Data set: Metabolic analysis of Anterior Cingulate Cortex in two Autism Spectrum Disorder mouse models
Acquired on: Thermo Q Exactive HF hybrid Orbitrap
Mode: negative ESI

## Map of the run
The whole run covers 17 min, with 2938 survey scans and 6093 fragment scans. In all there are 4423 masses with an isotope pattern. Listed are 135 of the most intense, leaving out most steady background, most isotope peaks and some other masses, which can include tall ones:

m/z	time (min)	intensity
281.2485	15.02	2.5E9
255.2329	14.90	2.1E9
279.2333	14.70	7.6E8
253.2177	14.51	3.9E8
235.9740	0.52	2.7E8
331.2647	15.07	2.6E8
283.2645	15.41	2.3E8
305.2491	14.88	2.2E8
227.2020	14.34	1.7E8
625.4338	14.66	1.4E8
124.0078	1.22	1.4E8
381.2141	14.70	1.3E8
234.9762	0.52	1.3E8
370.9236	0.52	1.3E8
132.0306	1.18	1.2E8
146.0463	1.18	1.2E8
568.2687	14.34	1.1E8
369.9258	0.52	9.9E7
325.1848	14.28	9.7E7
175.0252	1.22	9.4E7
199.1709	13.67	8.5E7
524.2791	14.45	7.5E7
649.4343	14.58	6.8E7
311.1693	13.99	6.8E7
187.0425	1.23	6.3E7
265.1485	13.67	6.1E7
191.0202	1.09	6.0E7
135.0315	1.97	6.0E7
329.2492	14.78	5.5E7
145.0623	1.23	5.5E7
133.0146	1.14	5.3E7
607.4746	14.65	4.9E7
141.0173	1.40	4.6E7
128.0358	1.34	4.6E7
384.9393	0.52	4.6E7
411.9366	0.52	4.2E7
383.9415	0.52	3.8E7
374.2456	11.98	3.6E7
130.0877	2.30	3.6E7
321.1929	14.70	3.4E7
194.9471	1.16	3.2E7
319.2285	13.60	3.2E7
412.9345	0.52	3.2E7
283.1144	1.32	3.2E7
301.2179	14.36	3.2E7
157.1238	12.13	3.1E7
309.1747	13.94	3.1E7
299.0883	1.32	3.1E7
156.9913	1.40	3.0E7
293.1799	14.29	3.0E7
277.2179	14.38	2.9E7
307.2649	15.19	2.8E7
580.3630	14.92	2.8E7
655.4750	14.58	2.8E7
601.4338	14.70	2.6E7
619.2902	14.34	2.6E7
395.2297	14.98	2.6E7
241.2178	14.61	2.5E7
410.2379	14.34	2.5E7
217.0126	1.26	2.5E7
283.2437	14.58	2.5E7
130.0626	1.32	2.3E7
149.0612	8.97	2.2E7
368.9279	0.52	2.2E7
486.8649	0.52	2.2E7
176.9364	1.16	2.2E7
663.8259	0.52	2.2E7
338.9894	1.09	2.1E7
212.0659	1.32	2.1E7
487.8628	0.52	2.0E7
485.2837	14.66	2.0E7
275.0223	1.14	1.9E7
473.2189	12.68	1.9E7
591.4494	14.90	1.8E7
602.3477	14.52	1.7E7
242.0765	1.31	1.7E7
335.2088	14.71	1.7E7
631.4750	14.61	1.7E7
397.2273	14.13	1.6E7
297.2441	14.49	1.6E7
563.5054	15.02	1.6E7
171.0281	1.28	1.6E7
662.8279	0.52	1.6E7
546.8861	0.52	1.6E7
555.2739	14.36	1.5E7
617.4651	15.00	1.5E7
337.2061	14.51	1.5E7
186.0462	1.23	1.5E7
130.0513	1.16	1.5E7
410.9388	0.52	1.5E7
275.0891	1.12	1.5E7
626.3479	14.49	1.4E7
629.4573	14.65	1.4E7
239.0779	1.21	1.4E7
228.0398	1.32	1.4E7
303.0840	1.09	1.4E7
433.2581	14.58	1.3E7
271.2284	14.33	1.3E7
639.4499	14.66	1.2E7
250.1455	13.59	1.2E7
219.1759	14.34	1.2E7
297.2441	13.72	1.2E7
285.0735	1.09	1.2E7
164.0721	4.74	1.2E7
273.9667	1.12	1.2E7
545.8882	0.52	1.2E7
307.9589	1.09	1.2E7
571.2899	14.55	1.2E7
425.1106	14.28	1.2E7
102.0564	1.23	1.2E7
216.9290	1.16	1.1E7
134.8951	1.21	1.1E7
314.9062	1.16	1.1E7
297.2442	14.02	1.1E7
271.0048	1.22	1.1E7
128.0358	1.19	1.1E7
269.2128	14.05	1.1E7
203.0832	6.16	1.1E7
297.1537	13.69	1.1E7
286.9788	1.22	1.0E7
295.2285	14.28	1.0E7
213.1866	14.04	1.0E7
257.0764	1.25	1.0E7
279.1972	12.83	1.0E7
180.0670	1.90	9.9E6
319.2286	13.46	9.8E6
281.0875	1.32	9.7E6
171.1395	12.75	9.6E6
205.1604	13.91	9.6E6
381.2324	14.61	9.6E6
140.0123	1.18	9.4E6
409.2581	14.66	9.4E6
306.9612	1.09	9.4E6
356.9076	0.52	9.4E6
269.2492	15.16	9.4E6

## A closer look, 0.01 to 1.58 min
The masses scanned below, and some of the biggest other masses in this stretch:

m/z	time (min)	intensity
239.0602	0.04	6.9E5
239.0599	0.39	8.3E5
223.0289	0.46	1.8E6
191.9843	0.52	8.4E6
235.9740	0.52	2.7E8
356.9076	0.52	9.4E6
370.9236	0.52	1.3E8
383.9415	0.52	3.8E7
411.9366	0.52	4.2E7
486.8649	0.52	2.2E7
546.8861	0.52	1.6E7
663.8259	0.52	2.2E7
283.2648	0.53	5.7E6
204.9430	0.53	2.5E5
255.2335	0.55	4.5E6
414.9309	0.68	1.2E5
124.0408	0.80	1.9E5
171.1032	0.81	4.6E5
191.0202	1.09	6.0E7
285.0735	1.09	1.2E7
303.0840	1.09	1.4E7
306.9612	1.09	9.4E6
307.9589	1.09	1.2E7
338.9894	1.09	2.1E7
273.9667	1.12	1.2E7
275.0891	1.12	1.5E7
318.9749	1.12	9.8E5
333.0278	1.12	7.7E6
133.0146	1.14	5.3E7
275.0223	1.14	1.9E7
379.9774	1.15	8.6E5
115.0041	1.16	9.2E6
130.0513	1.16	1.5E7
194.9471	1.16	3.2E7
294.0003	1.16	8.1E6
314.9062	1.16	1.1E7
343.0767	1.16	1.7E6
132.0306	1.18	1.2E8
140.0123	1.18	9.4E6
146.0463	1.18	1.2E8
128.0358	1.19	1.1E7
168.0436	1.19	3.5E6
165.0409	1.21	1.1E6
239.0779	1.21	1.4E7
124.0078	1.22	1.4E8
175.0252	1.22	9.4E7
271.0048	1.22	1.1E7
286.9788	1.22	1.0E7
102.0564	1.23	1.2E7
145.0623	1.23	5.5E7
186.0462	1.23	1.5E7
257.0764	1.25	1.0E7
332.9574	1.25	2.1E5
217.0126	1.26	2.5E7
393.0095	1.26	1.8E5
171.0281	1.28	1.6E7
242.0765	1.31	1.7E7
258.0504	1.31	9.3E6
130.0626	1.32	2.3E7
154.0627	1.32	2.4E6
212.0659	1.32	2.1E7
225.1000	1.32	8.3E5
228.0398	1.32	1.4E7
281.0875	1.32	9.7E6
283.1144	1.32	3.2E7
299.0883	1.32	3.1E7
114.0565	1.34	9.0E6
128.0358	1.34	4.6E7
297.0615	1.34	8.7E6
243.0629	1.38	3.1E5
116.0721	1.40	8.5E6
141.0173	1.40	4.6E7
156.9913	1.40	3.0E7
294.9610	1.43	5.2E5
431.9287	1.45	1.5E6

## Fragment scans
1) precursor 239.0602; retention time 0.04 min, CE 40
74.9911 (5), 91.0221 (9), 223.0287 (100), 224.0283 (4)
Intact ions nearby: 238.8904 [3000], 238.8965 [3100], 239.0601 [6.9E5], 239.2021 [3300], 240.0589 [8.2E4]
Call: Ranked ion formulas (unconfirmed): C8H15O6S-, score 0.88. Top candidate: [M-H]- of C8H16O6S. If C8H15O6S-: fragment formulas: 223.0287 C7H11O6S-, 91.0221 C3H7OS-, 74.9911 C2H3OS-. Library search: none.

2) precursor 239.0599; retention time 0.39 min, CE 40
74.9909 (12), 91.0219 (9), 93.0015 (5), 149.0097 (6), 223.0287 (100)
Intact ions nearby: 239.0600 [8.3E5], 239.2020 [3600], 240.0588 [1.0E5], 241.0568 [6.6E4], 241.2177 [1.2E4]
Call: Ranked ion formulas (unconfirmed): C8H15O6S-, score 0.87; C11H12ClN2O2-, score 0.13. Top candidate: [M-H]- of C8H16O6S. If C8H15O6S-: peaks explained: 223.0287 C7H11O6S-, 149.0097 C4H5O6-, 93.0015 C2H5O2S-, 91.0219 C3H7OS-, 74.9909 C2H3OS-. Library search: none.

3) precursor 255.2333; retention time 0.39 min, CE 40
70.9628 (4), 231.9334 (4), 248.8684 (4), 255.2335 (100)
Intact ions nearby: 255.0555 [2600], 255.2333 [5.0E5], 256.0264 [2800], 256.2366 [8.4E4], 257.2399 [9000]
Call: Ion formula probably C16H31O2-.

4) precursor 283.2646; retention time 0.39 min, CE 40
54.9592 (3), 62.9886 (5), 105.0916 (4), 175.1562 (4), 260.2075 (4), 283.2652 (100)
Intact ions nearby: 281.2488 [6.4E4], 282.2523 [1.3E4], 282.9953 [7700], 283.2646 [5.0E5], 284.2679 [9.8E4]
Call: Ion formula probably C18H35O2-.

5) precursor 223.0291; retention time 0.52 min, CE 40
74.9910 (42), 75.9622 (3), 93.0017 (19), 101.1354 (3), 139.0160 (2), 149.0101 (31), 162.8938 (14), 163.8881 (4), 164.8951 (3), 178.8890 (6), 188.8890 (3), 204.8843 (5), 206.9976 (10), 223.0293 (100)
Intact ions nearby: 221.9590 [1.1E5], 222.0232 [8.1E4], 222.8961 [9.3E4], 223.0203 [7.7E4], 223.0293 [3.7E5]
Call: Likely inorganic or metal-containing ion. A better scan would help confirm this.

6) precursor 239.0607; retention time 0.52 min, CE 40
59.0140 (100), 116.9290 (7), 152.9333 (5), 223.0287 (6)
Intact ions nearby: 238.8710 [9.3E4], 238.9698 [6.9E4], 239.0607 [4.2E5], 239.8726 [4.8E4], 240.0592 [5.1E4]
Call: Ranked ion formulas (unconfirmed): C8H15O6S-, score 0.24. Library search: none.

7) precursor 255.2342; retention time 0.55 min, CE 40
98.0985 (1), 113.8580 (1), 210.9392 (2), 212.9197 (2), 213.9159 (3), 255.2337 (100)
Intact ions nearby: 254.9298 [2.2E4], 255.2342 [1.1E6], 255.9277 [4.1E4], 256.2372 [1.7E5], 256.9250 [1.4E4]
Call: Ion formula probably C16H31O2-. A better scan would help confirm this.

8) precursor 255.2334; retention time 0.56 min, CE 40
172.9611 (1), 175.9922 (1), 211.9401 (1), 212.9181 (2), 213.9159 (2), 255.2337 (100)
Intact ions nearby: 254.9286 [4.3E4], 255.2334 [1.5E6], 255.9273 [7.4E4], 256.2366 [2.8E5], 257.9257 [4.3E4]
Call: Ion formula probably C16H31O2-.

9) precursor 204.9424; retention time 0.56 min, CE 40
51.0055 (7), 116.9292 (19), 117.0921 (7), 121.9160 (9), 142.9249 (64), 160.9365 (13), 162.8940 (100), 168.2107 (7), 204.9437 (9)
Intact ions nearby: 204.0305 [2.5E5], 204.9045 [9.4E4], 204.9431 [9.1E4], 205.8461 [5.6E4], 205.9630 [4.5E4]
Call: Likely inorganic or metal-containing ion. The spectrum may be mixed.

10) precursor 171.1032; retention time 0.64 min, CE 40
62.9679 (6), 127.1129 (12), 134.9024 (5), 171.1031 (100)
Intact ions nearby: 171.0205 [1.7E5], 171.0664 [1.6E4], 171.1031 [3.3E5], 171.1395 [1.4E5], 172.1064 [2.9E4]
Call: Composition C9H15O3-; not identified further.
Assigned peaks:
  127.1129: C8H15O- (CO2 lost)
  171.1031: C9H15O3- (precursor)

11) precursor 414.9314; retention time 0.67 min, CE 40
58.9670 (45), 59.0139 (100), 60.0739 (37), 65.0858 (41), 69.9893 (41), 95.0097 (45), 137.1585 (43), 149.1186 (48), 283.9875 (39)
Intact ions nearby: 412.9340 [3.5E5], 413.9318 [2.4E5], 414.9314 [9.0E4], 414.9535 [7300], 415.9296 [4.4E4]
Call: Likely inorganic or metal-containing ion. A better scan would help confirm this.

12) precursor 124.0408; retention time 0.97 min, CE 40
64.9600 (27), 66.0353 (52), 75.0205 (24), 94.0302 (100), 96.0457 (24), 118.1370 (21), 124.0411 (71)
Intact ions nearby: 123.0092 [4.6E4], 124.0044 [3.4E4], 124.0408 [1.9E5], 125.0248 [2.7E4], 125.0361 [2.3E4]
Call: C6H6NO2-; most likely C6H7NO2 as [M-H]-. No structure assigned. Likely class: Organooxygen compounds.
Structure candidates for C6H7NO2 [M-H]-, most likely first:
  5-(hydroxymethyl)-1H-pyrrole-2-carbaldehyde, O=Cc1ccc(CO)[nH]1, p=24%
  4-(hydroxymethyl)-1H-pyrrole-2-carbaldehyde, O=Cc1cc(CO)c[nH]1, p=13%
  3-(hydroxymethyl)-1H-pyrrole-2-carbaldehyde, O=Cc1[nH]ccc1CO, p=9%
  other, p=54%
Assigned peaks:
  66.0353: C4H4N- (C2H2O2 lost)
  94.0302: C5H4NO- (CH2O lost)
  96.0457: C5H6NO- (CO lost)
  124.0411: C6H6NO2- (precursor)

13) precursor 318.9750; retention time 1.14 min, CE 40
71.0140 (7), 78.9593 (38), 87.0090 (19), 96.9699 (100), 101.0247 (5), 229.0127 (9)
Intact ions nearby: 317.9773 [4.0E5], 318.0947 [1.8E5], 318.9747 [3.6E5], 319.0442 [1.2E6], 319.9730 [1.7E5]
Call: Likely inorganic or metal-containing ion. The spectrum may be mixed.

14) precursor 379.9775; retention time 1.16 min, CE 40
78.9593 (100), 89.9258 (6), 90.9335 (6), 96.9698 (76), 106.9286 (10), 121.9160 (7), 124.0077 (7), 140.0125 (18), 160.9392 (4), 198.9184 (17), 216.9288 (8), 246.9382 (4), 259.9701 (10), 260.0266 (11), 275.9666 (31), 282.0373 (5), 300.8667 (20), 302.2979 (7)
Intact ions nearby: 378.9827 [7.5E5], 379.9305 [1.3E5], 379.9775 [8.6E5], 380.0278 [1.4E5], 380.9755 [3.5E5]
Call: Likely inorganic or metal-containing ion.

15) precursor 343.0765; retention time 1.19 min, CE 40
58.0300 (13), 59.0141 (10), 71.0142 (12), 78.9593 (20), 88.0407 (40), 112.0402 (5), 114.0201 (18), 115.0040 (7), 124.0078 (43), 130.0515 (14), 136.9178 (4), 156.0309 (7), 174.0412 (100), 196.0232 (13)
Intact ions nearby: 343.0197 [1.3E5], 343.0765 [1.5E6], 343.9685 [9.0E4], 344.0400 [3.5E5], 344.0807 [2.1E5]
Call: Composition C11H16N2NaO9-; not identified further. Likely class: Carboxylic acids and derivatives. This ion alone may not settle the call.
Assigned peaks:
  58.0300: C2H4NO-
  59.0141: C2H3O2-
  71.0142: C3H3O2-
  88.0407: C3H6NO2-
  112.0402: C5H6NO2-
  114.0201: C4H4NO3-
  115.0040: C4H3O4-
  130.0515: C5H8NO3-
  156.0309: C6H6NO4-
  174.0412: C6H8NO5-
  196.0232: C6H7NNaO5-

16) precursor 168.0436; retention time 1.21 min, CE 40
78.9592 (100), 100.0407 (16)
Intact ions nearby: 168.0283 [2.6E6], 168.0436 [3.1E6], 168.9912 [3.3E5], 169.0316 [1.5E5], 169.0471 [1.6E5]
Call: C4H11NO4P-; most likely C4H12NO4P as [M-H]-. No structure assigned.
Structure candidates for C4H12NO4P [M-H]-, most likely first:
  Demanyl phosphate, CN(C)CCOP(=O)(O)O, p=45%
  2-(ethylamino)ethyl dihydrogen phosphate, CCNCCOP(=O)(O)O, p=6%
  (2-amino-2-methylpropyl) dihydrogen phosphate, CC(C)(N)COP(=O)(O)O, p=4%
  other, p=45%
Assigned peaks:
  78.9592: O3P- (C4H11NO lost)

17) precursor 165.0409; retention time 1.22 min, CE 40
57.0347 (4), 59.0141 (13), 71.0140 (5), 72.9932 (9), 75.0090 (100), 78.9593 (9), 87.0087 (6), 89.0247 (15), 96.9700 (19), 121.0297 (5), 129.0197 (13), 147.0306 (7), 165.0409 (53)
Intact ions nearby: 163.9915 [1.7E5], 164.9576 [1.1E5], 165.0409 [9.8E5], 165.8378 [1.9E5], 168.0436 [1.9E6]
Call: Composition C5H9O6-; not identified further. Likely class: Organooxygen compounds.
Assigned peaks:
  57.0347: C3H5O-
  59.0141: C2H3O2-
  71.0140: C3H3O2- (C2H6O4 lost)
  72.9932: C2HO3- (C3H8O3 lost)
  75.0090: C2H3O3- (C3H6O3 lost)
  87.0087: C3H3O3- (C2H6O3 lost)
  89.0247: C3H5O3- (C2H4O3 lost)
  129.0197: C5H5O4- (2 H2O lost)
  147.0306: C5H7O5- (H2O lost)
  165.0409: C5H9O6- (precursor)

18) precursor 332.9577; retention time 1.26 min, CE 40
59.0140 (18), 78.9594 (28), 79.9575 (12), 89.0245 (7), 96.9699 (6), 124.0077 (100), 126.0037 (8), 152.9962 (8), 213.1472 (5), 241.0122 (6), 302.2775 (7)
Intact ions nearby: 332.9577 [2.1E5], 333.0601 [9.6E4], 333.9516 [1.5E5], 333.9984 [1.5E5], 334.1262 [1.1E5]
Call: No formula scored well. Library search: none. The spectrum may be mixed.

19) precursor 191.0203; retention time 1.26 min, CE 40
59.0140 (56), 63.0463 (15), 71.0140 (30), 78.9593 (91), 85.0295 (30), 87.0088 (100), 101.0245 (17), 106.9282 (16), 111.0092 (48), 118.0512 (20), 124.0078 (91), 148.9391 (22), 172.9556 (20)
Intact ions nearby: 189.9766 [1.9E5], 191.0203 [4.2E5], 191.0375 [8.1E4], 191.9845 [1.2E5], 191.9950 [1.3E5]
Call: Composition C6H7O7-; not identified further.
Assigned peaks:
  59.0140: C2H3O2-
  71.0140: C3H3O2-
  85.0295: C4H5O2-
  87.0088: C3H3O3-
  101.0245: C4H5O3- (C2H2O4 lost)
  111.0092: C5H3O3- (CH4O4 lost)

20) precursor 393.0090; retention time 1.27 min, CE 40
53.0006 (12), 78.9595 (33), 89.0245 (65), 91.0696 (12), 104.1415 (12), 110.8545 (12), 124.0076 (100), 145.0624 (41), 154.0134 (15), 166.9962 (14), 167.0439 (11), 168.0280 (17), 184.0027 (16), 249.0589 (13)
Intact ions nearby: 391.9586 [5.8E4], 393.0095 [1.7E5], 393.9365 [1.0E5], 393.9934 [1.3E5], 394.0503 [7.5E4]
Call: No formula scored well. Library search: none.

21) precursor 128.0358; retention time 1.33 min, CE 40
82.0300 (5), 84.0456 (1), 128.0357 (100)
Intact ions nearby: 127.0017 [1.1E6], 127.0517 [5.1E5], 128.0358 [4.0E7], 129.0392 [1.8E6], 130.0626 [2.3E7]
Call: Composition C5H6NO3-; not identified further.
Assigned peaks:
  82.0300: C4H4NO- (CH2O2 lost)
  84.0456: C4H6NO- (CO2 lost)
  128.0357: C5H6NO3- (precursor)

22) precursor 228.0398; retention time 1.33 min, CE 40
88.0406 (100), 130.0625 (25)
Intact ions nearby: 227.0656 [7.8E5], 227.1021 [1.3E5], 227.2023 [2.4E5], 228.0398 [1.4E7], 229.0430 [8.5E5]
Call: Composition C4H11N3O6P-; not identified further. This ion alone may not settle the call.
Assigned peaks:
  88.0406: C3H6NO2-
  130.0625: C4H8N3O2- (H3PO4 lost)

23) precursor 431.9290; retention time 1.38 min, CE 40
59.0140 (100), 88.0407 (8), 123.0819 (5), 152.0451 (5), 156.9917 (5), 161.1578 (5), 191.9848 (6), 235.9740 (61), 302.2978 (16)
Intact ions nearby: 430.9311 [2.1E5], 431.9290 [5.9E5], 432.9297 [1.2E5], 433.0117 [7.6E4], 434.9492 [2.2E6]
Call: No formula scored well. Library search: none.

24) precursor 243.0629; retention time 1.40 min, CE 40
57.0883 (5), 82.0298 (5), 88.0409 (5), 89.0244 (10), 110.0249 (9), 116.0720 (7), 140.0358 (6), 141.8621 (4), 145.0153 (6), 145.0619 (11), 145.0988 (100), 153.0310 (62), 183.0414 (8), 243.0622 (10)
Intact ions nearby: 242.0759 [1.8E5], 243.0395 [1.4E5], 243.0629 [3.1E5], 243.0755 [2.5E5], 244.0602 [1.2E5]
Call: Composition C9H11N2O6-; not identified further. Some main peaks are unassigned, so the spectrum may be mixed. The spectrum may be mixed.

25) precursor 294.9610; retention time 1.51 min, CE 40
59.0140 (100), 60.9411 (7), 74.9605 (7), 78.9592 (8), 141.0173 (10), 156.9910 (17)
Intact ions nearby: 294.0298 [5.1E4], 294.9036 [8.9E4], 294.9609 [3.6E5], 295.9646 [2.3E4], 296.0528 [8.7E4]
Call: Likely salt cluster ion: C4H10O9PNaK-.

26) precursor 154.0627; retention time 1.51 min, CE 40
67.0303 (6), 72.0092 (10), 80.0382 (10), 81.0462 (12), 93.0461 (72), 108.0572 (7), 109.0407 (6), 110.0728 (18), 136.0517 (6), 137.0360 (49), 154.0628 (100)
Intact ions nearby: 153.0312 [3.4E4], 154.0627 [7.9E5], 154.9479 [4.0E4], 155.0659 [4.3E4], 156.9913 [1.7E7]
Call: histidine, C6H9N3O2, [M-H]-, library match (level 2). SMILES NC(Cc1c[nH]cn1)C(=O)O.
Assigned peaks:
  67.0303: C3H3N2- (C3H5NO2 lost)
  72.0092: C2H2NO2- (C4H6N2 lost)
  80.0382: C4H4N2-•
  81.0462: C4H5N2- (piece *Cc1c[nH]cn1)
  93.0461: C5H5N2- (CH3NO2 lost)
  108.0572: C5H6N3- (CH2O2 lost)
  109.0407: C5H5N2O- (CH3NO lost)
  110.0728: C5H8N3- (CO2 lost)
  136.0517: C6H6N3O- (H2O lost)
  137.0360: C6H5N2O2- (NH3 lost)
  154.0628: C6H8N3O2- (precursor)

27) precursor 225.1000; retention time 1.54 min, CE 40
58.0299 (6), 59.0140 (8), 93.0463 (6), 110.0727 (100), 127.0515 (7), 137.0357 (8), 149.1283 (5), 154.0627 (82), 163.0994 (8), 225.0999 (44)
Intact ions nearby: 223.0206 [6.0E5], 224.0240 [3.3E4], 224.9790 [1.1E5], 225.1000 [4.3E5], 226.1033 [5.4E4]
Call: Level 2: Carnosine | C9H14N4O3 | [M-H]- | NCCC(=O)NC(Cc1cnc[nH]1)C(=O)O. Belongs to Organic acids and derivatives / Peptidomimetics.
Assigned peaks:
  93.0463: C5H5N2-
  110.0727: C5H8N3-
  127.0515: C5H7N2O2- (C4H6N2O lost)
  137.0357: C6H5N2O2- (piece *C(Cc1cnc[nH]1)C(=O)O)
  154.0627: C6H8N3O2- (piece *NC(Cc1cnc[nH]1)C(=O)O)
  163.0994: C8H11N4- (CH2O3 lost)
  225.0999: C9H13N4O3- (precursor)

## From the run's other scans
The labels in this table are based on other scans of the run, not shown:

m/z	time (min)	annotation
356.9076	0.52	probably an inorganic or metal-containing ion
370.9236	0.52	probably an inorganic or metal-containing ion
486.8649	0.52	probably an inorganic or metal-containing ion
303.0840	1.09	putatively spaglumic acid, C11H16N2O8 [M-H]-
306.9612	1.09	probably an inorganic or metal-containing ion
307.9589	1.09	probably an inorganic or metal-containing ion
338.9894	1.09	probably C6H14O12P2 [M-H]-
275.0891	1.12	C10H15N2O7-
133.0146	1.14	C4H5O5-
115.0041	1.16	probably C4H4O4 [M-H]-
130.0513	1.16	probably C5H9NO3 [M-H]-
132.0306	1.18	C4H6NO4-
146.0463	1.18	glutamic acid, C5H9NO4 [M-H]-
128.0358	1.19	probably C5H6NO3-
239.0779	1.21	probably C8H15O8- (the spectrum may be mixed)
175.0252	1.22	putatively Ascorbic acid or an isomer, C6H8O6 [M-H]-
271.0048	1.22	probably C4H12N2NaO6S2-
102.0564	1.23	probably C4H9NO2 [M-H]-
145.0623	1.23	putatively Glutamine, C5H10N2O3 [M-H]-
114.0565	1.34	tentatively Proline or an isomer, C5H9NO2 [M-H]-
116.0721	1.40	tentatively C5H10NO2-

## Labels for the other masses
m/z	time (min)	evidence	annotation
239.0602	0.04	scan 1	unknown
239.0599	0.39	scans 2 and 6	unknown
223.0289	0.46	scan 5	probably an inorganic or metal-containing ion
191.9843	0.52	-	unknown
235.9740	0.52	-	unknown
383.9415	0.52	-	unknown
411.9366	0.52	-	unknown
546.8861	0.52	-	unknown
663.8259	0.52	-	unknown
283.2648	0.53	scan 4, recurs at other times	tentatively C18H35O2- (perhaps background, or a peak's tail)
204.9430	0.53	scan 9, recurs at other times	probably an inorganic or metal-containing ion (perhaps background, or a peak's tail)
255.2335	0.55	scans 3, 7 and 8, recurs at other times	tentatively C16H31O2- (perhaps background, or a peak's tail)
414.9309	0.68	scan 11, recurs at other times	probably an inorganic or metal-containing ion (perhaps background, or a peak's tail)
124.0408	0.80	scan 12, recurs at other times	probably C6H7NO2 [M-H]- (perhaps background, or a peak's tail)
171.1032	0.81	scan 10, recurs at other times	C9H15O3- (perhaps background, or a peak's tail)
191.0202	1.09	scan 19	C6H7O7-
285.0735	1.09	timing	probably [M-H-H2O]- of the molecule that gives 303.0840 (putatively spaglumic acid)
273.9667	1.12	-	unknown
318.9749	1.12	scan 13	probably an inorganic or metal-containing ion
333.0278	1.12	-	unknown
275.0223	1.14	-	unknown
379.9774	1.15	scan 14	probably an inorganic or metal-containing ion
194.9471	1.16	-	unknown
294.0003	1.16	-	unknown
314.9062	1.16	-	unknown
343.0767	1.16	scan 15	probably C11H16N2NaO9-
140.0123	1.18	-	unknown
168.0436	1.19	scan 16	probably C4H12NO4P [M-H]-
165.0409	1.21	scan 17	C5H9O6-
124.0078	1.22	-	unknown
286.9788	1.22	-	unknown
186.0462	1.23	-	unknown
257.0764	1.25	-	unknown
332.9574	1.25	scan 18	unknown
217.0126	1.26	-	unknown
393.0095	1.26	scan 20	unknown
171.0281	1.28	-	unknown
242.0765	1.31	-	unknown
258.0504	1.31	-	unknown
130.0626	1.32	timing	probably an in-source fragment of the molecule that gives 228.0398 (C4H11N3O6P-)
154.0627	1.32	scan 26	putatively histidine, C6H9N3O2 [M-H]-
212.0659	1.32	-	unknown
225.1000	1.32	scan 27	putatively Carnosine, C9H14N4O3 [M-H]-
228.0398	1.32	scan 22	probably C4H11N3O6P-
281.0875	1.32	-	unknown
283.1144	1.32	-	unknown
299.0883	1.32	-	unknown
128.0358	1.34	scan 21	C5H6NO3-
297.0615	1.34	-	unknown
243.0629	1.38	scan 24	probably C9H11N2O6- (the spectrum may be mixed)
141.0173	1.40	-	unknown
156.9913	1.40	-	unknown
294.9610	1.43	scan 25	probably a salt cluster ion
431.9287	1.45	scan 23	unknown

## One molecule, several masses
- At 1.09 min, 2 masses probably come from one molecule, putatively spaglumic acid (C11H16N2O8): 303.0840 [M-H]- and 285.0735 [M-H-H2O]-.